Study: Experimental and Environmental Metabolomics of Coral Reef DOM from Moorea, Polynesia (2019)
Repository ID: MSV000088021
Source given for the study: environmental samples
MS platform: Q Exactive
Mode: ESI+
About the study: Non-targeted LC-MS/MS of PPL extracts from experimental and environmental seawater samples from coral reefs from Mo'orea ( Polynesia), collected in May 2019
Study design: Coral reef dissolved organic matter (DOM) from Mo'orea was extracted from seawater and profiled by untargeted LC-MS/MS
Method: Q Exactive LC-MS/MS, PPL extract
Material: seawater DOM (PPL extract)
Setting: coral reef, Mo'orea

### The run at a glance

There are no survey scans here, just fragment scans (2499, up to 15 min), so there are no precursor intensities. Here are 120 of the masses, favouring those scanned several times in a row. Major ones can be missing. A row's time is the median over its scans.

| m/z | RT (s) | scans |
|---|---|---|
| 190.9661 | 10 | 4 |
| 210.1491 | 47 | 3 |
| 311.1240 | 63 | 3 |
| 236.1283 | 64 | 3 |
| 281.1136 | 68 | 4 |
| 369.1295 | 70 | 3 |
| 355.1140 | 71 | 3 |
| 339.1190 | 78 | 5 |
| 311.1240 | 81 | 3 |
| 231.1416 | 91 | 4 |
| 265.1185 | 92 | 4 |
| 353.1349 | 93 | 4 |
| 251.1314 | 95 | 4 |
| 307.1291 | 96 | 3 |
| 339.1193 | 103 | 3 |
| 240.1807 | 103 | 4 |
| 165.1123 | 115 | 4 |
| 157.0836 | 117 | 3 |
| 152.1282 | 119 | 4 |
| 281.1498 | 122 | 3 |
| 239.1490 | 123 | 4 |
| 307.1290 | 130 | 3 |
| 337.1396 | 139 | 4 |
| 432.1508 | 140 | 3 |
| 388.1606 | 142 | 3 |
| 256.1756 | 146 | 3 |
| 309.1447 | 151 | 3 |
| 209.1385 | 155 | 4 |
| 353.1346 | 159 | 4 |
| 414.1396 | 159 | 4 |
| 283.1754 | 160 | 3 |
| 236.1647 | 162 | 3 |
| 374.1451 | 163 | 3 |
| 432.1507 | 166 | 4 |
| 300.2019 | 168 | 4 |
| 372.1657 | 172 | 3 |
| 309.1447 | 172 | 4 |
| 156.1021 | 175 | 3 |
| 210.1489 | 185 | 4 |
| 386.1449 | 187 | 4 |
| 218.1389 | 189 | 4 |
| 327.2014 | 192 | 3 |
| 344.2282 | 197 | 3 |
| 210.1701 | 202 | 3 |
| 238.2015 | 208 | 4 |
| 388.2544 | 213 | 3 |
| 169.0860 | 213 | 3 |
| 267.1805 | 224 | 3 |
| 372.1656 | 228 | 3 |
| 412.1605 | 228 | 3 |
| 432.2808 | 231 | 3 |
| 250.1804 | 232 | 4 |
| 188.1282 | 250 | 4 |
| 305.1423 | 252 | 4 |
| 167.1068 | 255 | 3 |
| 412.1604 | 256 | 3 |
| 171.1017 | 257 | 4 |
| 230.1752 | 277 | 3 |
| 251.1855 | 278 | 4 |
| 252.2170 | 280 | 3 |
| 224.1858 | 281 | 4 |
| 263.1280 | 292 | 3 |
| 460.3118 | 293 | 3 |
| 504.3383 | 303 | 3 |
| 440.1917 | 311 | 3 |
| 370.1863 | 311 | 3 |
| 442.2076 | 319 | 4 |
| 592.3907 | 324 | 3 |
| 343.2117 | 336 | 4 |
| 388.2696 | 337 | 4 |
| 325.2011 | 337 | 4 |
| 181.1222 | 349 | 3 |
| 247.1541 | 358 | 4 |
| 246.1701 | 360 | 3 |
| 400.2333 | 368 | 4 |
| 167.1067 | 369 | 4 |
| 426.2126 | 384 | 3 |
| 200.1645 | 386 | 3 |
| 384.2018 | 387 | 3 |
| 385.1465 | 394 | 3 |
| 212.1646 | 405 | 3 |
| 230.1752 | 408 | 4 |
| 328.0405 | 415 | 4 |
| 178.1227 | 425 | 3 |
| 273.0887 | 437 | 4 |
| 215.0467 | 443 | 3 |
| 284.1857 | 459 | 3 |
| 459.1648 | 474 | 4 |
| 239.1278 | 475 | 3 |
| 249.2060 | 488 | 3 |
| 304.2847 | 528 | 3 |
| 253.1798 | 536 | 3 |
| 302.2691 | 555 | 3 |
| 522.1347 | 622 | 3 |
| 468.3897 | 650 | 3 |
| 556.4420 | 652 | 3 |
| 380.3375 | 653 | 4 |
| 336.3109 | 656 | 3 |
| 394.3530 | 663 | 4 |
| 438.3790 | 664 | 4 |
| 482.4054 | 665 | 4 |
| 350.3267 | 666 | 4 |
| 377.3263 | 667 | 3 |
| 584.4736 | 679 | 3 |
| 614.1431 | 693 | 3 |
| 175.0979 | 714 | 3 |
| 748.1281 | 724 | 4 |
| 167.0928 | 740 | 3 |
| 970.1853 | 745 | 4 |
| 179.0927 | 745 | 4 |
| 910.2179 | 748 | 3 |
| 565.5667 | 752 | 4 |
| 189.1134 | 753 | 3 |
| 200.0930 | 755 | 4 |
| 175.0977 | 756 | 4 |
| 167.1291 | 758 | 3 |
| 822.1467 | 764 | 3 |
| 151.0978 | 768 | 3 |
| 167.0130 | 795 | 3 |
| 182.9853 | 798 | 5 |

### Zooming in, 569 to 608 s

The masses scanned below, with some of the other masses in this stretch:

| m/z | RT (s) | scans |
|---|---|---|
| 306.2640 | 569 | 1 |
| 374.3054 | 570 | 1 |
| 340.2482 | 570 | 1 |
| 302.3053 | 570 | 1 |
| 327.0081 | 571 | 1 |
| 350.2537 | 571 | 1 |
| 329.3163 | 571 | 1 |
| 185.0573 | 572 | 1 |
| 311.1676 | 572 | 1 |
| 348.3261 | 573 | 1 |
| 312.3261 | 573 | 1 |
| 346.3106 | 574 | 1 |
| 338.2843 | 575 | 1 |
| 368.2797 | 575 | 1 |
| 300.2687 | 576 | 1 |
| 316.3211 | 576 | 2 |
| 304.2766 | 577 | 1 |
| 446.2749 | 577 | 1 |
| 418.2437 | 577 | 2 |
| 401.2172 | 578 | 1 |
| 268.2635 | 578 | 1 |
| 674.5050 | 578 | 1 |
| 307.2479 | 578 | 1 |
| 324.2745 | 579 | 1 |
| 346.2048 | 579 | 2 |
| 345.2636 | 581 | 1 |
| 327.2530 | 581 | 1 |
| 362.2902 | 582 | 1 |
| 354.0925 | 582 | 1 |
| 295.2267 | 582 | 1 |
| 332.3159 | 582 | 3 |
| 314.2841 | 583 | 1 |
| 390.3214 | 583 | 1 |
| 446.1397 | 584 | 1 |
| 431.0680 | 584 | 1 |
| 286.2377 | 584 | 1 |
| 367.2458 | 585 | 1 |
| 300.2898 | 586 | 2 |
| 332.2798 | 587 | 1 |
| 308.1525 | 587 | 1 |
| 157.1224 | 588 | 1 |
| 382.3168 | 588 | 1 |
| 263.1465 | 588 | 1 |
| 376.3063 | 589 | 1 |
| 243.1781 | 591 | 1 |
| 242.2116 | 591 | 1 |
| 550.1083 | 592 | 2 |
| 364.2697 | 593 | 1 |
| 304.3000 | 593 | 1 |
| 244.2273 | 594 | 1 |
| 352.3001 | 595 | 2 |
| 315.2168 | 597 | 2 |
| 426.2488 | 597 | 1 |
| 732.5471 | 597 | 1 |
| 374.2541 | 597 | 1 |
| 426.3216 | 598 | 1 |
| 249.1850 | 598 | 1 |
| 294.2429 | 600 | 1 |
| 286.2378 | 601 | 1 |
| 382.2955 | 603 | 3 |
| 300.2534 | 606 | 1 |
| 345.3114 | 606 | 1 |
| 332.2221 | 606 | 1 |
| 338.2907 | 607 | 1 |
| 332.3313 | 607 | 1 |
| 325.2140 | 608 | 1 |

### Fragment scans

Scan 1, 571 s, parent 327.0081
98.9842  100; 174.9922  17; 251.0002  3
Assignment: Best ion formula, uncertain: C9H19Cl3O4P+. (p = 0.70) Class: Organic phosphoric acids and derivatives.

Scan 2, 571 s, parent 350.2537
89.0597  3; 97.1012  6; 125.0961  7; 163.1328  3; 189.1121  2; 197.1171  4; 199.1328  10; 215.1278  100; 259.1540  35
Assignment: Ion formula C17H36NO6+; adduct and structure open. Much of the strong signal is not assigned to this ion.

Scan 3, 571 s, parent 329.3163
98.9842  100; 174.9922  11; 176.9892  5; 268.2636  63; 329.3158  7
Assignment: Ion C19H41N2O2+, likely [M+H]+ of C19H40N2O2; structure open. Much of the strong signal is not assigned to this ion.

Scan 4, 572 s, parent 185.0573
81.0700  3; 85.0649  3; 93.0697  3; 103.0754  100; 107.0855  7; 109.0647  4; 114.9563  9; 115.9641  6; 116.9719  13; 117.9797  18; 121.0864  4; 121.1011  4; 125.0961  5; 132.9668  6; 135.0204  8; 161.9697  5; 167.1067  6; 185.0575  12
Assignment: Ion formula C10H10NaO2+; adduct and structure open. Another ion of the same compound would help confirm this. Much of the strong signal is not assigned to this ion.

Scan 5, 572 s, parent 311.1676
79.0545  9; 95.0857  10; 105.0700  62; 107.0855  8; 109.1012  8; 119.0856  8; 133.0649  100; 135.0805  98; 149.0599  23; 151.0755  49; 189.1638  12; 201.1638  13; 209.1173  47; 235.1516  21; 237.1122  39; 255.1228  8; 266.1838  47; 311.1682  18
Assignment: Formula candidates: C17H27O3S+ 0.59. Under C17H27O3S+: fragment formulas: 235.1516 C15H23S+, 209.1173 C12H17O3+, 201.1638 C15H21+, 189.1638 C14H21+, 151.0755 C9H11O2+, 149.0599 C9H9O2+, 135.0805 C9H11O+, 133.0649 C9H9O+, 119.0856 C9H11+, 109.1012 C8H13+, 107.0855 C8H11+, 105.0700 C8H9+, 95.0857 C7H11+, 79.0545 C6H7+. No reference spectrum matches.

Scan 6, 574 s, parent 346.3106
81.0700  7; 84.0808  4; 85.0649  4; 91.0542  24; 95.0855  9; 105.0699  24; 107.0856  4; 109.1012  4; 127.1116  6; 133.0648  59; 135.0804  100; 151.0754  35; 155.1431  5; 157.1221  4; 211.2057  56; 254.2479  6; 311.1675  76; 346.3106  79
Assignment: Best ion formula, uncertain: C23H40NO+. (p = 0.75).
Peaks: 346.3106 C23H40NO+ precursor; 254.2479 C16H32NO+ loss of C7H8; 211.2057 C14H27O+ loss of C9H13N; 155.1431 C10H19O+ loss of C13H21N; 135.0804 C9H11O+; 133.0648 C9H9O+; 127.1116 C8H15O+; 105.0699 C8H9+; 95.0855 C7H11+; 91.0542 C7H7+; 81.0700 C6H9+

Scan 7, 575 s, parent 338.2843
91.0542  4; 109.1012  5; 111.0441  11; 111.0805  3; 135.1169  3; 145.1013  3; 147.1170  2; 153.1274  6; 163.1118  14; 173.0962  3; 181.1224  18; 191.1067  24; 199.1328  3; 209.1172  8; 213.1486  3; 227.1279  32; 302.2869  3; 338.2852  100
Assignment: By mass alone: 147.1170 C11H15+, 145.1013 C11H13+, 135.1169 C10H15+, 111.0805 C7H11O+, 111.0441 C6H7O2+, 109.1012 C8H13+, 91.0542 C7H7+. Formula: undetermined. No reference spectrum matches.

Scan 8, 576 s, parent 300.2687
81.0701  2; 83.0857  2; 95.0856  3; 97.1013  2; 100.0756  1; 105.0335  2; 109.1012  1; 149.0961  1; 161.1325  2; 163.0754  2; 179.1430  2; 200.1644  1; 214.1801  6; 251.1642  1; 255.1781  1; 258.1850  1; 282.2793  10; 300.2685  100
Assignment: Best ion formula, uncertain: C21H34N+. Possibly formed in the source.

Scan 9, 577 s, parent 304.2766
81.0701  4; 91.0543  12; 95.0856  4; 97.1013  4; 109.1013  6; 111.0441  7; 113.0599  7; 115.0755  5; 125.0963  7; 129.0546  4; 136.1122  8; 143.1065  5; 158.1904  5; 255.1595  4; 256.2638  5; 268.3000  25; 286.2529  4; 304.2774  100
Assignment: Mass differences fit HCl to 268.3000. By mass alone: 158.1904 C10H24N+, 136.1122 C9H14N+, 109.1013 C8H13+, 97.1013 C7H13+, 95.0856 C7H11+, 91.0543 C7H7+, 81.0701 C6H9+. Commonly read as 91.0543 (benzyl or tropylium), though other structures fit. Formula: undetermined. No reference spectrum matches.

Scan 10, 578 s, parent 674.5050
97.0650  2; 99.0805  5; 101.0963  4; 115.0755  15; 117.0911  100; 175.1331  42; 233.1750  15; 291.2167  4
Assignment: [M+NH4]+ of C33H68O12, probably PPG (11), CC(O)COC(C)COC(C)COC(C)COC(C)COC(C)COC(C)COC(C)COC(C)COC(C)COC(C)CO. (p = 0.71). Class: Organooxygen compounds.
Candidates for C33H68O12 [M+NH4]+, with the chance of each: PPG (11), CC(O)COC(C)COC(C)COC(C)COC(C)COC(C)COC(C)COC(C)COC(C)COC(C)COC(C)CO (71%); other (29%)
Peaks: 233.1750 C12H25O4+; 175.1331 C9H19O3+; 117.0911 C6H13O2+; 115.0755 C6H11O2+; 101.0963 C6H13O+; 99.0805 C6H11O+

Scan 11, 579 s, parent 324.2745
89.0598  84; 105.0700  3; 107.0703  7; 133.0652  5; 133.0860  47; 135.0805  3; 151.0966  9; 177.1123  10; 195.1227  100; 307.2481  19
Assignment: Mass differences fit NH3 to 307.2481. By mass alone: 151.0966 C6H15O4+, 107.0703 C4H11O3+, 89.0598 C4H9O2+. Commonly read as 89.0598 (polyethylene glycol unit), though other structures fit. Formula: undetermined. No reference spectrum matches.

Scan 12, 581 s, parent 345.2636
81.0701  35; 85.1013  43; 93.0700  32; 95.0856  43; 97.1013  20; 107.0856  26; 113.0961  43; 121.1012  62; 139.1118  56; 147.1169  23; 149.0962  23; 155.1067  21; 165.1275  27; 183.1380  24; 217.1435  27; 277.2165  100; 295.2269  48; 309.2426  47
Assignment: Tentatively the lipid FA 18:1;O3 methyl ester (C19H36O5, [M+H]+). (p = 0.54).
Peaks: 309.2426 C19H33O3+ loss of 2 H2O; 295.2269 C18H31O3+; 277.2165 C18H29O2+; 217.1435 C11H21O4+ loss of C8H16O; 183.1380 C11H19O2+ loss of C8H18O3; 165.1275 C11H17O+; 155.1067 C9H15O2+ loss of C10H22O3; 149.0962 C10H13O+; 147.1169 C11H15+; 139.1118 C9H15O+; 121.1012 C9H13+; 113.0961 C7H13O+; 107.0856 C8H11+; 97.1013 C7H13+; 95.0856 C7H11+; 93.0700 C7H9+; 85.1013 C6H13+; 81.0701 C6H9+

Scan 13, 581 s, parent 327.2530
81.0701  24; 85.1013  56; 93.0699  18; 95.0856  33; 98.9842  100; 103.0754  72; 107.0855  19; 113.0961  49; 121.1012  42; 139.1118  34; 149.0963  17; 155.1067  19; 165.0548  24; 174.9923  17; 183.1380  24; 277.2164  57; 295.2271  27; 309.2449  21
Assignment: Ion C19H35O4+, likely [M+H]+ of C19H34O4; structure open. (p = 0.88).
Peaks: 295.2271 C18H31O3+ loss of CH4O; 277.2164 C18H29O2+; 183.1380 C11H19O2+ loss of C8H16O2; 155.1067 C9H15O2+ loss of C10H20O2; 149.0963 C10H13O+; 139.1118 C9H15O+ loss of C10H20O3; 121.1012 C9H13+; 113.0961 C7H13O+; 107.0855 C8H11+; 103.0754 C5H11O2+; 95.0856 C7H11+; 93.0699 C7H9+; 85.1013 C6H13+; 81.0701 C6H9+

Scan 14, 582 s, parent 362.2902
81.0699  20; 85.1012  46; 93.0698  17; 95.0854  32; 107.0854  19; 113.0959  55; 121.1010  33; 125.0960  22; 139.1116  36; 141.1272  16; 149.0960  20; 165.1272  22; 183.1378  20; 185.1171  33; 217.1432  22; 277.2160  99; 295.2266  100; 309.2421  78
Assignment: Elutes with scan 12, and together they fit one molecule, C19H36O5, as [M+H]+ there and [M+NH4]+ here. Tentatively the lipid FA 18:1;O3 methyl ester (C19H36O5, [M+NH4]+). (p = 0.56).
Peaks: 309.2421 C19H33O3+ loss of 2 H2O + NH3; 295.2266 C18H31O3+; 277.2160 C18H29O2+; 217.1432 C11H21O4+ loss of C8H19NO; 185.1171 C10H17O3+; 183.1378 C11H19O2+; 165.1272 C11H17O+; 149.0960 C10H13O+; 141.1272 C9H17O+; 139.1116 C9H15O+; 125.0960 C8H13O+; 121.1010 C9H13+; 113.0959 C7H13O+; 107.0854 C8H11+; 95.0854 C7H11+; 93.0698 C7H9+; 85.1012 C6H13+; 81.0699 C6H9+

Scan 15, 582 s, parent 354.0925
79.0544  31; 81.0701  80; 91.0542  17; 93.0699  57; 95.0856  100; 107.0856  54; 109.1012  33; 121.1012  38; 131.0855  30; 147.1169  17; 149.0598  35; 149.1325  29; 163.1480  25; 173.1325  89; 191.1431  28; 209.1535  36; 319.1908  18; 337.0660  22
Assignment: Mass differences fit NH3 to 337.0660. By mass alone: 149.1325 C11H17+, 147.1169 C11H15+, 131.0855 C10H11+, 121.1012 C9H13+, 109.1012 C8H13+, 107.0856 C8H11+, 95.0856 C7H11+, 93.0699 C7H9+, 91.0542 C7H7+, 81.0701 C6H9+, 79.0544 C6H7+. Commonly read as 91.0542 (benzyl or tropylium), though other structures fit. Formula candidates: C17H21ClNO3S+ 0.43. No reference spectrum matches.

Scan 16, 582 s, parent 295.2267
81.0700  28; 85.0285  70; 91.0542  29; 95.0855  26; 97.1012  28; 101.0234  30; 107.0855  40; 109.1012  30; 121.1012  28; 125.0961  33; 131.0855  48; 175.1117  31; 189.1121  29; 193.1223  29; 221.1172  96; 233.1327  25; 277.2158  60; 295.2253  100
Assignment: Ion formula C18H31O3+; adduct and structure open. This scan alone may not settle the call. (p = 0.98).
Peaks: 295.2253 C18H31O3+ precursor; 277.2158 C18H29O2+ loss of H2O; 193.1223 C12H17O2+ loss of C6H14O; 131.0855 C10H11+; 125.0961 C8H13O+ loss of C10H18O2; 121.1012 C9H13+ loss of C9H18O3; 109.1012 C8H13+ loss of C10H18O3; 107.0855 C8H11+ loss of C10H20O3; 101.0234 C4H5O3+ loss of C14H26; 97.1012 C7H13+ loss of C11H18O3; 95.0855 C7H11+; 91.0542 C7H7+; 85.0285 C4H5O2+; 81.0700 C6H9+

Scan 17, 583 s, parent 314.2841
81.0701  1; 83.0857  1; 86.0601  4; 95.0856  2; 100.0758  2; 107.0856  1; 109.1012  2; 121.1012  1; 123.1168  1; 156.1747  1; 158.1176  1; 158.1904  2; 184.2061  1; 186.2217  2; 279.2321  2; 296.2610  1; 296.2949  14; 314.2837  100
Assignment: Best ion formula, uncertain: C22H36N+. Another ion of the same compound would help confirm this.

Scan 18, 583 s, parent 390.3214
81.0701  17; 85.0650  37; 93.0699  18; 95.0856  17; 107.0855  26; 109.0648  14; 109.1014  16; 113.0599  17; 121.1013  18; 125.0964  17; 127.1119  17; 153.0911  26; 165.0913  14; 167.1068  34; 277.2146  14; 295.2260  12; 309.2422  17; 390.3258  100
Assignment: Formula candidates: C21H44NO5+ 0.76. Under C21H44NO5+: peaks explained: 309.2422 C19H33O3+, 167.1068 C10H15O2+, 165.0913 C10H13O2+, 153.0911 C9H13O2+, 127.1119 C8H15O+, 125.0964 C8H13O+, 121.1013 C9H13+, 113.0599 C6H9O2+, 109.1014 C8H13+, 109.0648 C7H9O+, 107.0855 C8H11+, 95.0856 C7H11+, 93.0699 C7H9+, 85.0650 C5H9O+, 81.0701 C6H9+. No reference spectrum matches.

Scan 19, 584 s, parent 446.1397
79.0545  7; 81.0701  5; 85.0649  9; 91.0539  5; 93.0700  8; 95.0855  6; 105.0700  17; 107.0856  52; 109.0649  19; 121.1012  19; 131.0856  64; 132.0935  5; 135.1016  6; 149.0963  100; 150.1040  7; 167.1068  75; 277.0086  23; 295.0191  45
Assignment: By mass alone: 167.1068 C10H15O2+, 149.0963 C10H13O+, 135.1016 C6H15O3+, 131.0856 C10H11+, 121.1012 C9H13+, 109.0649 C7H9O+, 107.0856 C8H11+, 105.0700 C8H9+, 95.0855 C7H11+, 93.0700 C7H9+, 91.0539 C7H7+, 85.0649 C5H9O+, 81.0701 C6H9+, 79.0545 C6H7+. Formula: undetermined. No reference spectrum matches.

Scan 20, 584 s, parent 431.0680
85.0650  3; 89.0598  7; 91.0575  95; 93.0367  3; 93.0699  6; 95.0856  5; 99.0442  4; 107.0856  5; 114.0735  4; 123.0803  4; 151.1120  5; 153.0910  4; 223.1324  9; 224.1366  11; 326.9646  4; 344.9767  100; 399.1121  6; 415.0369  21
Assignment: By mass alone: 107.0856 C8H11+, 93.0699 C7H9+, 89.0598 C4H9O2+. Formula: undetermined. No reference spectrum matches.

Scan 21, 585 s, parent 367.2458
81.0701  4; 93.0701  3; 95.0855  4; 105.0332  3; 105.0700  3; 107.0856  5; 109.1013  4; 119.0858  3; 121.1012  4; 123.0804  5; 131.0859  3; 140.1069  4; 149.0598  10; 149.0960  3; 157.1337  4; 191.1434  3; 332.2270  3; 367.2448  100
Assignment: Comes out with scan 12, and the two masses fit one molecule, C19H36O5, as [M+H]+ there and [M+Na]+ here. The ion is then C19H36NaO5+.
Peaks: 367.2448 C19H36NaO5+ precursor; 191.1434 C13H19O+; 149.0960 C10H13O+; 149.0598 C9H9O2+; 131.0859 C10H11+; 123.0804 C8H11O+; 121.1012 C9H13+; 119.0858 C9H11+; 109.1013 C8H13+; 107.0856 C8H11+; 105.0700 C8H9+; 105.0332 C7H5O+; 95.0855 C7H11+; 93.0701 C7H9+; 81.0701 C6H9+

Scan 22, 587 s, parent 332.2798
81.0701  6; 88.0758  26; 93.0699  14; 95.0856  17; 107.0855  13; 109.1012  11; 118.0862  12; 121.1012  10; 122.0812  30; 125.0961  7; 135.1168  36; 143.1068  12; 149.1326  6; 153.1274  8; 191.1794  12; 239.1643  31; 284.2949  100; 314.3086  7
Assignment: Best ion formula, uncertain: C18H38NO4+. (p = 0.89).
Peaks: 153.1274 C10H17O+; 149.1326 C11H17+; 143.1068 C8H15O2+ loss of C10H23NO2; 135.1168 C10H15+; 125.0961 C8H13O+; 121.1012 C9H13+; 109.1012 C8H13+; 107.0855 C8H11+; 95.0856 C7H11+; 93.0699 C7H9+; 81.0701 C6H9+

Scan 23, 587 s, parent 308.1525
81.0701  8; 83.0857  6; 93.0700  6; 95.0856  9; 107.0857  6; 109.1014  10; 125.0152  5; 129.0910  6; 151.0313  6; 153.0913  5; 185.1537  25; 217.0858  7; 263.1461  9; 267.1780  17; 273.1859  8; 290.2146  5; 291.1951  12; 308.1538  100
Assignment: Best ion formula, uncertain: C16H23ClN3O+.

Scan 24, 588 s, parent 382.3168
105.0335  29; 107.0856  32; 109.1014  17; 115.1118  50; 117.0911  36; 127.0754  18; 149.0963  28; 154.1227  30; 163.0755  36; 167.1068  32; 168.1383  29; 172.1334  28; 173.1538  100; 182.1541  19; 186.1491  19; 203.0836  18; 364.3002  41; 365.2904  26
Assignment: Mass differences fit NH3 to 365.2904. By mass alone: 173.1538 C10H21O2+, 172.1334 C9H18NO2+, 168.1383 C10H18NO+, 167.1068 C10H15O2+, 154.1227 C9H16NO+, 149.0963 C10H13O+, 127.0754 C7H11O2+, 117.0911 C6H13O2+, 115.1118 C7H15O+, 109.1014 C8H13+, 107.0856 C8H11+. Formula: undetermined. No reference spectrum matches.

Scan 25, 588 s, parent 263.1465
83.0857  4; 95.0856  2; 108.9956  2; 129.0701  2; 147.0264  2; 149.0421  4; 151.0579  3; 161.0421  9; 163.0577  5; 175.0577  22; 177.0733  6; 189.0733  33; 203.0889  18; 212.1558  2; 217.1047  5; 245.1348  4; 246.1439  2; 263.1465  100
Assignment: Ion C16H23OS+, likely [M+H]+ of C16H22OS; structure open. (p = 0.81).
Candidates for C16H22OS [M+H]+, with the chance of each: CC1(C)CCCC2(C)c3ccccc3S(=O)CC12 (in silico) (11%); other (89%)
Peaks: 263.1465 C16H23OS+ precursor; 217.1047 C14H17S+ loss of C2H6O; 203.0889 C13H15S+ loss of C3H8O; 189.0733 C12H13S+ loss of C4H10O; 177.0733 C11H13S+ loss of C5H10O; 175.0577 C11H11S+ loss of C5H12O; 163.0577 C10H11S+ loss of C6H12O; 161.0421 C10H9S+ loss of C6H14O; 151.0579 C9H11S+ loss of C7H12O; 149.0421 C9H9S+ loss of C7H14O; 147.0264 C9H7S+ loss of C7H16O; 129.0701 C10H9+ loss of C6H14OS; 95.0856 C7H11+ loss of C9H12OS; 83.0857 C6H11+ loss of C10H12OS

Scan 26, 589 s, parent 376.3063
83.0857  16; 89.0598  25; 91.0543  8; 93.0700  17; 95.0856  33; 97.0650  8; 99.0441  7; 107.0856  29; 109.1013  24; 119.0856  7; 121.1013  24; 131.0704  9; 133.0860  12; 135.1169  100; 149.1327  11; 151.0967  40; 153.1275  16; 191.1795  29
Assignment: Formula candidates: C20H42NO5+ 0.78. Under C20H42NO5+: assigned product ions: 191.1795 C14H23+, 153.1275 C10H17O+, 151.0967 C6H15O4+, 149.1327 C11H17+, 135.1169 C10H15+, 131.0704 C6H11O3+, 121.1013 C9H13+, 119.0856 C9H11+, 109.1013 C8H13+, 107.0856 C8H11+, 99.0441 C5H7O2+, 97.0650 C6H9O+, 95.0856 C7H11+, 93.0700 C7H9+, 91.0543 C7H7+, 83.0857 C6H11+. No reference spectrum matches.

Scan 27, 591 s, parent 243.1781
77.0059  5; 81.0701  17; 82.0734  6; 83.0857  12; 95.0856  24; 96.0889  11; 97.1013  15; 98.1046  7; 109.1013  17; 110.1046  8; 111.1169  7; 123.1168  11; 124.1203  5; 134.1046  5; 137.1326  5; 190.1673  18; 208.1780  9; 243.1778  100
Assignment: Ion C14H27OS+, likely [M+H]+ of C14H26OS; structure open. This scan alone may not settle the call. (p = 0.73).
Peaks: 243.1778 C14H27OS+ precursor; 137.1326 C10H17+ loss of C4H10OS; 123.1168 C9H15+ loss of C5H12OS; 111.1169 C8H15+ loss of C6H12OS; 109.1013 C8H13+ loss of C6H14OS; 97.1013 C7H13+ loss of C7H14OS; 95.0856 C7H11+ loss of C7H16OS; 83.0857 C6H11+ loss of C8H16OS; 81.0701 C6H9+ loss of C8H18OS; 77.0059 C2H5OS+ loss of C12H22

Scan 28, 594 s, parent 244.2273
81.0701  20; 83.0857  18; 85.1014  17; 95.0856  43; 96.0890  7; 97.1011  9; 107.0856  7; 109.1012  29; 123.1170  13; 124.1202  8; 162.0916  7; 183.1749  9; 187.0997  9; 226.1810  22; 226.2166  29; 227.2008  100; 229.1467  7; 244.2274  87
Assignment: [M+H]+ of C14H29NO2; probably N-lauroylethanolamine, CCCCCCCCCCCC(=O)NCCO or a near isomer. (p = 0.70). Class: Organonitrogen compounds.
Peaks: 244.2274 C14H30NO2+ precursor; 227.2008 C14H27O2+ loss of NH3; 226.2166 C14H28NO+ loss of H2O; 183.1749 C12H23O+ loss of C2H7NO; 123.1170 C9H15+; 109.1012 C8H13+; 107.0856 C8H11+; 97.1011 C7H13+ loss of C7H17NO2; 95.0856 C7H11+; 85.1014 C6H13+ loss of C8H17NO2; 83.0857 C6H11+ loss of C8H19NO2; 81.0701 C6H9+

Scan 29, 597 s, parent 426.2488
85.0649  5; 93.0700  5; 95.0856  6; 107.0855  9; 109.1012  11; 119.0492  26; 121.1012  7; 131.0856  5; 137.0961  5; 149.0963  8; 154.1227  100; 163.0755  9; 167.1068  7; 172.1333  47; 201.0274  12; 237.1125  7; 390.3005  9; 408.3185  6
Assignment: Best ion formula, uncertain: C22H36NO7+. This scan alone may not settle the call. (p = 0.79).
Peaks: 237.1125 C13H17O4+ loss of C9H19NO3; 201.0274 C7H7NO6+•; 172.1333 C9H18NO2+; 167.1068 C10H15O2+; 163.0755 C10H11O2+; 154.1227 C9H16NO+; 149.0963 C10H13O+; 137.0961 C9H13O+; 131.0856 C10H11+; 121.1012 C9H13+; 119.0492 C8H7O+; 109.1012 C8H13+; 107.0855 C8H11+; 95.0856 C7H11+; 93.0700 C7H9+; 85.0649 C5H9O+

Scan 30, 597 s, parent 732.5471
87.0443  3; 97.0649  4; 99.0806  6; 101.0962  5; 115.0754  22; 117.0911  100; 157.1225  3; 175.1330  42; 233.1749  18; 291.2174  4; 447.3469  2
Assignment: [M+NH4]+ of C36H74O13, probably PPG (12), CC(O)COC(C)COC(C)COC(C)COC(C)COC(C)COC(C)COC(C)COC(C)COC(C)COC(C)COC(C)CO. (p = 0.89). Class: Organooxygen compounds.
Candidates for C36H74O13 [M+NH4]+, with the chance of each: PPG (12), CC(O)COC(C)COC(C)COC(C)COC(C)COC(C)COC(C)COC(C)COC(C)COC(C)COC(C)COC(C)CO (89%); other (11%)
Peaks: 233.1749 C12H25O4+; 175.1330 C9H19O3+; 117.0911 C6H13O2+; 115.0754 C6H11O2+; 101.0962 C6H13O+; 99.0806 C6H11O+

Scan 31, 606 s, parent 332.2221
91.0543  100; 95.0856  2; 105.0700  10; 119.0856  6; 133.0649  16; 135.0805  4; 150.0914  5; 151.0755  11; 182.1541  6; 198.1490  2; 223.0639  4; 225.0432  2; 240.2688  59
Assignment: Best ion formula, uncertain: C20H30NO3+. Another ion of the same compound would help confirm this. (p = 0.60).
Peaks: 182.1541 C11H20NO+ loss of C9H10O2; 151.0755 C9H11O2+ loss of C11H19NO; 150.0914 C9H12NO+ loss of C11H18O2; 133.0649 C9H9O+ loss of C11H21NO2; 119.0856 C9H11+; 105.0700 C8H9+; 91.0543 C7H7+

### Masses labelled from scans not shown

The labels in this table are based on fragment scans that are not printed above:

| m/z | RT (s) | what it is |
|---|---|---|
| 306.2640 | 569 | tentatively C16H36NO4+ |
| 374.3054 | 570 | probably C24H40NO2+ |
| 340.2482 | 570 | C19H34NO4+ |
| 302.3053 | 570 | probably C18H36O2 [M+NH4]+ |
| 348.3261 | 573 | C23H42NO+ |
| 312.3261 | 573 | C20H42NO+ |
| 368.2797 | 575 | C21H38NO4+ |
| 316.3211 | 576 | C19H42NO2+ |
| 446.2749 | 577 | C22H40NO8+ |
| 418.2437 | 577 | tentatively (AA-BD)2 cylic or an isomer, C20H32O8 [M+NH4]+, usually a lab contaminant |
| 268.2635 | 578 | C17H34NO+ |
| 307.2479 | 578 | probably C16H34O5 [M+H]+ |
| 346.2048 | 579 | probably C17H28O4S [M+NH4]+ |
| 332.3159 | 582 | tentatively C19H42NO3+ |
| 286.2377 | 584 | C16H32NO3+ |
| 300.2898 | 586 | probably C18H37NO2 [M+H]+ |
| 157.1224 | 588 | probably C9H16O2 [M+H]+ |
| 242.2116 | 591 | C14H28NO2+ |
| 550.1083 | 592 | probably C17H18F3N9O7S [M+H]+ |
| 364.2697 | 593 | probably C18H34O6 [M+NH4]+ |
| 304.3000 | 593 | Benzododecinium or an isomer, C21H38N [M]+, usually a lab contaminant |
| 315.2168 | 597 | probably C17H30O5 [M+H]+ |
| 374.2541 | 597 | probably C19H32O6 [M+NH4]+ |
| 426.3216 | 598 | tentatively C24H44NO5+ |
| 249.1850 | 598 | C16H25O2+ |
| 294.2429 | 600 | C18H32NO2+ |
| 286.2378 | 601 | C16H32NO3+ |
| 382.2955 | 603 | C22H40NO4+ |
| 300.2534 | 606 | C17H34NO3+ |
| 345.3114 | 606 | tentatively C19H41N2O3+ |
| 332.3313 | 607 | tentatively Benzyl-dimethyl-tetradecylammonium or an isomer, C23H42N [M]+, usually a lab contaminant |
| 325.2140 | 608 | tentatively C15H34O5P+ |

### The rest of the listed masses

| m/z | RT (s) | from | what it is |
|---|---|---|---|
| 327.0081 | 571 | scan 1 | tentatively C9H19Cl3O4P+ |
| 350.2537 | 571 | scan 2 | probably C17H36NO6+ (the spectrum may be mixed) |
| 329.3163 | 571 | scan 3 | probably C19H40N2O2 [M+H]+ (the spectrum may be mixed) |
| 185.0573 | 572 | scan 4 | probably C10H10NaO2+ (the spectrum may be mixed) |
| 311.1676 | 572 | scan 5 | no label |
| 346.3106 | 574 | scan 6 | tentatively C23H40NO+ |
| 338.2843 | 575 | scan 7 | no label |
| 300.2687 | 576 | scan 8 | tentatively C21H34N+ |
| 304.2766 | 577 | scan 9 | no label |
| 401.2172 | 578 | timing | probably [M+H]+ of the molecule that gives 418.2437 (tentatively (AA-BD)2 cylic or an isomer), usually a lab contaminant |
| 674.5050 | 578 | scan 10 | likely PPG (11), C33H68O12 [M+NH4]+, usually a lab contaminant |
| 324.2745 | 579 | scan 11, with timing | probably [M+NH4]+ of the molecule that gives 307.2479 (C16H34O5) |
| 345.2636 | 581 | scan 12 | tentatively FA 18:1;O3 methyl ester, C19H36O5 [M+H]+ |
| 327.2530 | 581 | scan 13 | probably C19H34O4 [M+H]+ |
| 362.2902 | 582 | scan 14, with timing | probably [M+NH4]+ of the molecule that gives 345.2636 (tentatively FA 18:1;O3 methyl ester) |
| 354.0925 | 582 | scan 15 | no label |
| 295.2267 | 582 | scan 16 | probably C18H31O3+ |
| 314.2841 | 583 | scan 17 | tentatively C22H36N+ |
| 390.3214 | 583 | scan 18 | no label |
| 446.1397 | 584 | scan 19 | no label |
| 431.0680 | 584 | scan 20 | no label |
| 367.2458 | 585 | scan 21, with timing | probably [M+Na]+ of the molecule that gives 345.2636 (tentatively FA 18:1;O3 methyl ester) |
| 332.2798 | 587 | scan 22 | tentatively C18H38NO4+ |
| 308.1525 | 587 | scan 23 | tentatively C16H23ClN3O+ |
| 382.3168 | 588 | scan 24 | no label |
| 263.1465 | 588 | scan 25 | probably C16H22OS [M+H]+ |
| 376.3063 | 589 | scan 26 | no label |
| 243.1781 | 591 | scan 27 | probably C14H26OS [M+H]+ |
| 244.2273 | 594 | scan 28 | likely N-lauroylethanolamine or an isomer, C14H29NO2 [M+H]+ |
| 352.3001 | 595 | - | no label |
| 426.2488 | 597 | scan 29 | tentatively C22H36NO7+ |
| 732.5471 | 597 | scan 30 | likely PPG (12), C36H74O13 [M+NH4]+, usually a lab contaminant |
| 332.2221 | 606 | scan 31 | tentatively C20H30NO3+ |
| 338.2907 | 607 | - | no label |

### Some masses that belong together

- At 577 s, 2 masses probably come from one molecule, tentatively (AA-BD)2 cylic or an isomer (C20H32O8), usually a lab contaminant: 418.2437 [M+NH4]+ and 401.2172 [M+H]+.
- At 578 s, 2 masses probably come from one molecule, C16H34O5: 307.2479 [M+H]+ and 324.2745 [M+NH4]+.
- At 581 s, 3 masses probably come from one molecule, tentatively FA 18:1;O3 methyl ester (C19H36O5): 345.2636 [M+H]+, 367.2458 [M+Na]+ and 362.2902 [M+NH4]+.